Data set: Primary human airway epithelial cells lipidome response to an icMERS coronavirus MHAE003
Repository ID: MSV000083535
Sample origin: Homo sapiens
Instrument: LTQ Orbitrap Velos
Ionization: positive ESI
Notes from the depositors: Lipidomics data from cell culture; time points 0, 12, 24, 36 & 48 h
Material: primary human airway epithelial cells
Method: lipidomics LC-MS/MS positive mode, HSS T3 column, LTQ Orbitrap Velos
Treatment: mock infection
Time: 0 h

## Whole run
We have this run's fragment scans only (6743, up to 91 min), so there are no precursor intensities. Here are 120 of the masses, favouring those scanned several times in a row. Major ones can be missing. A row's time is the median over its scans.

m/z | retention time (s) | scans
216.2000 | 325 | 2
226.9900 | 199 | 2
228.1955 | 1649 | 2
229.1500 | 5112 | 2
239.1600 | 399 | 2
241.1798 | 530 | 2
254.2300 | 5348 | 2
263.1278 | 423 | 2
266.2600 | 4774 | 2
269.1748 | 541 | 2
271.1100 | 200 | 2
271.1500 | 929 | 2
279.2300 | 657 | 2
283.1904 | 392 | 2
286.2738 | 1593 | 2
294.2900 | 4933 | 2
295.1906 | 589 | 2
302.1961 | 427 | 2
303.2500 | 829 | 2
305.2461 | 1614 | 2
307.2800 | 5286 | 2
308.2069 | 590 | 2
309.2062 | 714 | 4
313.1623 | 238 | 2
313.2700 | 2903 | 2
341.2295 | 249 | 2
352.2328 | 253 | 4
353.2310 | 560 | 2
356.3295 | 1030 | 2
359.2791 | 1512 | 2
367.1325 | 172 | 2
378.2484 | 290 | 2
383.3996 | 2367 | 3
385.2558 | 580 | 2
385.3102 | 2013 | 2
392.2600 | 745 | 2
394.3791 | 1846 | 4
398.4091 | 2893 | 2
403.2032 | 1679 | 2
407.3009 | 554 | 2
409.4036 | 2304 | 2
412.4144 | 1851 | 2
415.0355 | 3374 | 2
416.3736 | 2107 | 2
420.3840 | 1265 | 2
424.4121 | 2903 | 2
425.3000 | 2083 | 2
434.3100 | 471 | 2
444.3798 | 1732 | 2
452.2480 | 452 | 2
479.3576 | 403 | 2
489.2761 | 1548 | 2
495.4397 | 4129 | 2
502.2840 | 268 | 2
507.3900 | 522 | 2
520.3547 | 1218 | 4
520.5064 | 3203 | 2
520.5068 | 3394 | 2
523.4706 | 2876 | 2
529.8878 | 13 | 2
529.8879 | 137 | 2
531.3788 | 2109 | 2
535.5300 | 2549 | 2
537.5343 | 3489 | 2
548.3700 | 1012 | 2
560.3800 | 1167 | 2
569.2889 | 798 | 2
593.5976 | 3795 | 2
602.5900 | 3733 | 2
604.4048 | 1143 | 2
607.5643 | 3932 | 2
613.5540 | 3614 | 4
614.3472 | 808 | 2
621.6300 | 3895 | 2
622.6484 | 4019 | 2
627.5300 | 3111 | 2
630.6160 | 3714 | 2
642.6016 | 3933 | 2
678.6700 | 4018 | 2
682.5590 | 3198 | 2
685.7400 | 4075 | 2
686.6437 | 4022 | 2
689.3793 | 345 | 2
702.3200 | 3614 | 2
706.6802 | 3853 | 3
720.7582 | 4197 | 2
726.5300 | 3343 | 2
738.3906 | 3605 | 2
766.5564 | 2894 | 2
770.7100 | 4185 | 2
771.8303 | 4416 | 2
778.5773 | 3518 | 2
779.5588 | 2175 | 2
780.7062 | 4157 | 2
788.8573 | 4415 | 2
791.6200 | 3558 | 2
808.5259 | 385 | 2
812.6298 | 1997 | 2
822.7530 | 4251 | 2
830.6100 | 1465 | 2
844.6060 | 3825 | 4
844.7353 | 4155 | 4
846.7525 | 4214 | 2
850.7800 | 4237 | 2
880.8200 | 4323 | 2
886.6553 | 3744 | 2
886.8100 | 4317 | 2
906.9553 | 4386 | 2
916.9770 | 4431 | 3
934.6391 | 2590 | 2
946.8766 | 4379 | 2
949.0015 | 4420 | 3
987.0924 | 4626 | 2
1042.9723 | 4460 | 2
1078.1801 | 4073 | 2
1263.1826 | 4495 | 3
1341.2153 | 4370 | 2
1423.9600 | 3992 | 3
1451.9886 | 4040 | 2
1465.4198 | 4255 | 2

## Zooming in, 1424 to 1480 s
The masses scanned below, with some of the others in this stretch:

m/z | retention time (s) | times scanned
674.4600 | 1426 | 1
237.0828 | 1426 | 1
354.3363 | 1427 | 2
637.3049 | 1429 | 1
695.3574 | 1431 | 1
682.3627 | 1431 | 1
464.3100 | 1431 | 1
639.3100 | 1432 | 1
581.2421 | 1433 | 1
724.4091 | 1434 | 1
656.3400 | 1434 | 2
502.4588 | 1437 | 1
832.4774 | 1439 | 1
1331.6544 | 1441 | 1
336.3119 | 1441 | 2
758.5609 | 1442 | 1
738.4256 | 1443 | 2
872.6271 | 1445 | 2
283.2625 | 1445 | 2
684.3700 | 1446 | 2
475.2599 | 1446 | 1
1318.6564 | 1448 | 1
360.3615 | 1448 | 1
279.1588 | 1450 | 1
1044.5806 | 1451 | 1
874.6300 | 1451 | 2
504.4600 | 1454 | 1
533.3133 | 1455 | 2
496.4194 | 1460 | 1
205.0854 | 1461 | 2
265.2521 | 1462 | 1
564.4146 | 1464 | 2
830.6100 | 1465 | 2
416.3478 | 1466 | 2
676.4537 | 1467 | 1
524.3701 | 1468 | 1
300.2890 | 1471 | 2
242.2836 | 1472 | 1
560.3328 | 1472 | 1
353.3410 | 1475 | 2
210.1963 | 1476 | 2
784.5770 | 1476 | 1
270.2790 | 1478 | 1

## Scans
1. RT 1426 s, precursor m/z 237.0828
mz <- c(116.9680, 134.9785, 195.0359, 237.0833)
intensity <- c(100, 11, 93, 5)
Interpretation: Likely inorganic or metal-containing ion. Confidence 0.93.

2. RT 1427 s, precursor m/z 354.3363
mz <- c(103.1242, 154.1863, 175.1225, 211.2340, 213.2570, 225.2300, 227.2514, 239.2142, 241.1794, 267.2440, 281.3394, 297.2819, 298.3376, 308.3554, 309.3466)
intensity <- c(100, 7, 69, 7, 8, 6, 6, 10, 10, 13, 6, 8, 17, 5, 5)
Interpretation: Ion formula C22H44NO2+; adduct and structure open. This scan alone may not settle the call. Some main peaks are unassigned, so the spectrum may be mixed.

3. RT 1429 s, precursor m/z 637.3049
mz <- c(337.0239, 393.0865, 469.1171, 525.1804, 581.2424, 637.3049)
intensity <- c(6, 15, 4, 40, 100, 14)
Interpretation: Best ion formula, uncertain: C33H51O8P2+. Another ion of the same compound would help confirm this. Confidence 0.66.
Peaks: 637.3049 C33H51O8P2+ precursor; 581.2424 C29H43O8P2+ loss of C4H8; 525.1804 C25H35O8P2+; 469.1171 C21H27O8P2+; 393.0865 C15H23O8P2+

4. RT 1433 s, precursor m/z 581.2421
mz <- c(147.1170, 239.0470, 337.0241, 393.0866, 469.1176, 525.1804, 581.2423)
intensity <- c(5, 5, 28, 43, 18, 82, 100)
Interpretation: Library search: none. No formula scored well. Mass differences fit C4H8 to 525.1804. Fragments with one fitting formula: 147.1170 C11H15+.

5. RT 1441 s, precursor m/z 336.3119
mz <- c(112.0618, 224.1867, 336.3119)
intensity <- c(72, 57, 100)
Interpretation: [M+H]+ of C19H37N5; best candidate, uncertain: CC(C)(C)CC(C)(C)Nc1ncnc(NC(C)(C)CC(C)(C)C)n1. Confidence 0.51. Likely class: Triazines.
Chance of each structure for C19H37N5 [M+H]+: CC(C)(C)CC(C)(C)Nc1ncnc(NC(C)(C)CC(C)(C)C)n1 (0.51); 2-N,4-N-bis(2-ethylhexyl)-1,3,5-triazine-2,4-diamine, CCCCC(CC)CNc1ncnc(NCC(CC)CCCC)n1 (0.06); CCC(C)(C)C(C)(C)Nc1ncnc(NC(C)(C)C(C)(C)CC)n1 (0.03); none of these (0.40)
Peaks: 336.3119 C19H38N5+ precursor; 224.1867 C11H22N5+

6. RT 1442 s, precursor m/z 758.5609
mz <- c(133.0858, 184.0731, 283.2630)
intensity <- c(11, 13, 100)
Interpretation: Likely CCCCCCCCCCCCCCCC(=O)OCCOCCOCCOCCOCCOCCOCCOCCOCCOCCOCCO or a close isomer (C38H76O13, [M+NH4]+). Confidence 0.74.
Peaks: 283.2630 C18H35O2+; 133.0858 C6H13O3+

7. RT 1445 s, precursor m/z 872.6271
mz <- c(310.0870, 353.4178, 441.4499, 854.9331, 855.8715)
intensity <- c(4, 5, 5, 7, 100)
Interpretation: Ion formula C44H90NO15+; adduct and structure open. This scan alone may not settle the call. Some main peaks are unassigned, so the spectrum may be mixed.

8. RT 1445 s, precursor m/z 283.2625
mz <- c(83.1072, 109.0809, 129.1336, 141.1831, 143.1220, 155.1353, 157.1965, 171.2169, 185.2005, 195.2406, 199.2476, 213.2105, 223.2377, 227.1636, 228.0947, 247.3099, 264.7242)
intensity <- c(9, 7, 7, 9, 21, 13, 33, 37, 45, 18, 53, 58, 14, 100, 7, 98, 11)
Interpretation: Best ion formula, uncertain: C18H35O2+. Some main peaks are unassigned, so the spectrum may be mixed.

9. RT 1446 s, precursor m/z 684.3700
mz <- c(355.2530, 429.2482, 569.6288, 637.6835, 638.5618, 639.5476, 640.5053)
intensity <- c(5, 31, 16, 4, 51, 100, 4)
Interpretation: Likely siloxane background ion. This scan alone may not settle the call. Confidence 0.93.

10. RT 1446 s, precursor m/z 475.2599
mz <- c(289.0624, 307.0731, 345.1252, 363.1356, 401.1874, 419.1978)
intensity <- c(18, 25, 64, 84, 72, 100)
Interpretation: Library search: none. Formula candidates: C27H40O5P+ 0.47. Mass differences fit C4H8 to 419.1978.

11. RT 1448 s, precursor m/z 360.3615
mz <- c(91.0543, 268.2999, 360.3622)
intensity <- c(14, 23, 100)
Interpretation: [M]+ of C25H46N; a weak lead is Cetalkonium, CCCCCCCCCCCCCCCC[N+](C)(C)Cc1ccccc1 or something close to it. Confidence 0.60. Likely class: Benzene and substituted derivatives.
Peaks: 360.3622 C25H46N+ precursor; 268.2999 C18H38N+ loss of C7H8; 91.0543 C7H7+

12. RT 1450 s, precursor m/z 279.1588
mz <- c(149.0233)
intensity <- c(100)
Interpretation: [M+H]+ of C16H22O4; a weak lead is Dibutyl phthalate, CCCCOC(=O)c1ccccc1C(=O)OCCCC or something close to it. Confidence 0.52.
Peaks: 149.0233 C8H5O3+

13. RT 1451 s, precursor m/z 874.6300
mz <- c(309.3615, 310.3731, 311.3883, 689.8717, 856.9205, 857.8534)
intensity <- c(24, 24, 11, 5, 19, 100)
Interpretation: Best ion formula, uncertain: C51H89NO8P+. Some main peaks are unassigned, so the spectrum may be mixed.

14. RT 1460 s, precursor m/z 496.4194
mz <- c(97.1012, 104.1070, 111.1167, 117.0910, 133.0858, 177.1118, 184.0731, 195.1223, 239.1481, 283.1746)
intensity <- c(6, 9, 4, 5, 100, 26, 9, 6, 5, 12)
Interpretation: [M+NH4]+ of C26H54O7; a weak lead is 3,6,9,12,15,18-Hexaoxadotriacontan-1-ol, CCCCCCCCCCCCCCOCCOCCOCCOCCOCCOCCO or something close to it. Confidence 0.50. Likely class: Organooxygen compounds.
Chance of each structure for C26H54O7 [M+NH4]+: 3,6,9,12,15,18-Hexaoxadotriacontan-1-ol, CCCCCCCCCCCCCCOCCOCCOCCOCCOCCOCCO (0.41); CCCCCCCCCCCCC(C)OCCOCCOCCOCCOCCOCCO (in silico) (0.07); none of these (0.52)
Peaks: 283.1746 C12H27O7+; 239.1481 C10H23O6+; 195.1223 C8H19O5+; 117.0910 C6H13O2+; 111.1167 C8H15+; 97.1012 C7H13+

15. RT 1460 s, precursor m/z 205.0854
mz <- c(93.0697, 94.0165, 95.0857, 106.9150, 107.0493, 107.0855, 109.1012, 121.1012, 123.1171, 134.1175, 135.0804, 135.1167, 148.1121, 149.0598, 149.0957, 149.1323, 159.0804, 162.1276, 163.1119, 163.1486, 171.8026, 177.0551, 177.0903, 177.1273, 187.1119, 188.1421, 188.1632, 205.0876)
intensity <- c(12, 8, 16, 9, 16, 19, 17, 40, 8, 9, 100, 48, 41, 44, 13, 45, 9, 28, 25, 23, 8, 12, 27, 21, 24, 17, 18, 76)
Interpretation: Ion formula C12H13O3+; adduct and structure open.

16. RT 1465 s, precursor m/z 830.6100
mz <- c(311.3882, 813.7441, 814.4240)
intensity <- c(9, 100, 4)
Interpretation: Best ion formula, uncertain: C42H86NO14+. What was isolated is the M+2 isotope of that ion.

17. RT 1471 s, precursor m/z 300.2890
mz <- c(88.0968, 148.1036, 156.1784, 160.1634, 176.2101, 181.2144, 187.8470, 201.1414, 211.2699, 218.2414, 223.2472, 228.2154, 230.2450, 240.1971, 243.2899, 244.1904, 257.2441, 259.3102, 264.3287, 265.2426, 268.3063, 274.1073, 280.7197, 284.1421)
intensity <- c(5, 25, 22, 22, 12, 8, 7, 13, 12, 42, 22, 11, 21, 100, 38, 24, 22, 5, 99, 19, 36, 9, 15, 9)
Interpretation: Ion formula C18H38NO2+; adduct and structure open. Some main peaks are unassigned, so the spectrum may be mixed.

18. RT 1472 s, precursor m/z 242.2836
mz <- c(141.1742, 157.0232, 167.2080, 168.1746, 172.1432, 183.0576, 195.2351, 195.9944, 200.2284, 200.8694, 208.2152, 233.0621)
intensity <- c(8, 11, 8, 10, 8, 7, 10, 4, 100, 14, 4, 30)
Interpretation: Ion formula C16H36N+; adduct and structure open. Some main peaks are unassigned, so the spectrum may be mixed.

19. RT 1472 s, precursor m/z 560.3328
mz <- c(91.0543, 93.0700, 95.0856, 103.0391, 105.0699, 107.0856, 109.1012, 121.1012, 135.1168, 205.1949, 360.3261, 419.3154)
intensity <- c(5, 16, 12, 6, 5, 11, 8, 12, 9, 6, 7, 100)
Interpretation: Ion formula C28H51NO8P+; adduct and structure open. Confidence 1.00. Likely class: Glycerophospholipids.
Peaks: 419.3154 C26H43O4+; 360.3261 C24H42NO+; 205.1949 C15H25+; 135.1168 C10H15+; 121.1012 C9H13+; 109.1012 C8H13+; 107.0856 C8H11+; 105.0699 C8H9+; 103.0391 C4H7O3+; 95.0856 C7H11+; 93.0700 C7H9+; 91.0543 C7H7+

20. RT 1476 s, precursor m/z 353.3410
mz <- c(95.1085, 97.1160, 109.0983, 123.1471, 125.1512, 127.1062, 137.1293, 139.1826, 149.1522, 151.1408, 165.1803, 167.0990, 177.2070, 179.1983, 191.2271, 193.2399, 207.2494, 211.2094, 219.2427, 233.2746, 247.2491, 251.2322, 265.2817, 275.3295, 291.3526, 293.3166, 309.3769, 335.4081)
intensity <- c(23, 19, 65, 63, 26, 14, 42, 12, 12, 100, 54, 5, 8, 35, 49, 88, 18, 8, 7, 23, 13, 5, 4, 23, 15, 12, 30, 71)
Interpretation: Ion formula C23H45O2+; adduct and structure open. This scan alone may not settle the call. Some main peaks are unassigned, so the spectrum may be mixed.

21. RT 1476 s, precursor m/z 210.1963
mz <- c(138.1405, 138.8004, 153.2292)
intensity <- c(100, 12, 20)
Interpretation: Ion C12H24N3+, likely [M+H]+ of C12H23N3; structure open. This scan alone may not settle the call. Confidence 0.79.

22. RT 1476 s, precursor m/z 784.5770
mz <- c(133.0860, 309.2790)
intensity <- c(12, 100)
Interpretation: Ion C40H82NO13+, likely [M+NH4]+ of C40H78O13; structure open. Confidence 0.83.
Chance of each structure for C40H78O13 [M+NH4]+: CCCCCCCCC=CCCCCCCCC(=O)OCCOCCOCCOCCOCCOCCOCCOCCOCCOCCOCCO (in silico) (0.18); none of these (0.82)
Peaks: 309.2790 C20H37O2+; 133.0860 C6H13O3+

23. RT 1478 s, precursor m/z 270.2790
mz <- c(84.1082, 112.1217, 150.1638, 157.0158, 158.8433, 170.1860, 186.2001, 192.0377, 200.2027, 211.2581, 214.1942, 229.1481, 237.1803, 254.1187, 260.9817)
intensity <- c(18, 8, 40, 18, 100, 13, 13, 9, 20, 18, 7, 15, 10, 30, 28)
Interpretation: Ion formula C17H36NO+; adduct and structure open. This scan alone may not settle the call. Some main peaks are unassigned, so the spectrum may be mixed.

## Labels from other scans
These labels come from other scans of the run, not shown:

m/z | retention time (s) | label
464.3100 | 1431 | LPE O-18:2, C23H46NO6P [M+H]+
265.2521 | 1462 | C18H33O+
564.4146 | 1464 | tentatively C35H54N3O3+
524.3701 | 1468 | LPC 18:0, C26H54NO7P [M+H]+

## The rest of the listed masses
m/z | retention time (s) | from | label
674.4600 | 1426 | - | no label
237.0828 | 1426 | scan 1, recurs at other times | probably an inorganic or metal-containing ion (perhaps background, or a peak's tail)
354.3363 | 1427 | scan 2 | probably C22H44NO2+ (the spectrum may be mixed)
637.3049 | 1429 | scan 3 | tentatively C33H51O8P2+
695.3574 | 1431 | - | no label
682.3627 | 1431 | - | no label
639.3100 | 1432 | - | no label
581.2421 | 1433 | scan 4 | no label
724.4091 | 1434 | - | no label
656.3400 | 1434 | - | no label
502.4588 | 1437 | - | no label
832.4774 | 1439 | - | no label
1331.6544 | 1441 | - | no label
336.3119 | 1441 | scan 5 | tentatively CC(C)(C)CC(C)(C)Nc1ncnc(NC(C)(C)CC(C)(C)C)n1, C19H37N5 [M+H]+, usually a lab contaminant
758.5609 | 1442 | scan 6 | likely CCCCCCCCCCCCCCCC(=O)OCCOCCOCCOCCOCCOCCOCCOCCOCCOCCOCCO or an isomer, C38H76O13 [M+NH4]+, usually a lab contaminant
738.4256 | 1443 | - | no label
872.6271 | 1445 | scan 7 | probably C44H90NO15+ (the spectrum may be mixed)
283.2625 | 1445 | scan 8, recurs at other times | tentatively C18H35O2+ (the spectrum may be mixed) (perhaps background, or a peak's tail)
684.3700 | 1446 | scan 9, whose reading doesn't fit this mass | no label
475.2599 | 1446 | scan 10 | no label
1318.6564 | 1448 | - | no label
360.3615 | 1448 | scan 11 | tentatively Cetalkonium or an isomer, C25H46N [M]+, usually a lab contaminant
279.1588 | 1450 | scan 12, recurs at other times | tentatively Dibutyl phthalate or an isomer, C16H22O4 [M+H]+, usually a lab contaminant (perhaps background, or a peak's tail)
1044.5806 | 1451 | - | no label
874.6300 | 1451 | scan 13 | tentatively C51H89NO8P+ (the spectrum may be mixed)
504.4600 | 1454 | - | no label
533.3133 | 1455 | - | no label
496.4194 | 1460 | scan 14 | tentatively 3,6,9,12,15,18-Hexaoxadotriacontan-1-ol or an isomer, C26H54O7 [M+NH4]+, usually a lab contaminant
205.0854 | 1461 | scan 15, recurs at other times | probably C12H13O3+ (perhaps background, or a peak's tail)
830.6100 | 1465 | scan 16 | perhaps an isotope peak of C42H86NO14+
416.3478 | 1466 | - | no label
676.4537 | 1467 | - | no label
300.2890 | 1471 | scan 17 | probably C18H38NO2+ (the spectrum may be mixed)
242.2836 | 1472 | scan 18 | probably C16H36N+ (the spectrum may be mixed)
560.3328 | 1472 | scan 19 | C28H51NO8P+
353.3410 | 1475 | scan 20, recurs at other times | probably C23H45O2+ (the spectrum may be mixed) (perhaps background, or a peak's tail)
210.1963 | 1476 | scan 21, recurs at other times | probably C12H23N3 [M+H]+ (perhaps background, or a peak's tail)
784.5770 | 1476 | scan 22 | probably C40H78O13 [M+NH4]+
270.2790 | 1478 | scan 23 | probably C17H36NO+ (the spectrum may be mixed)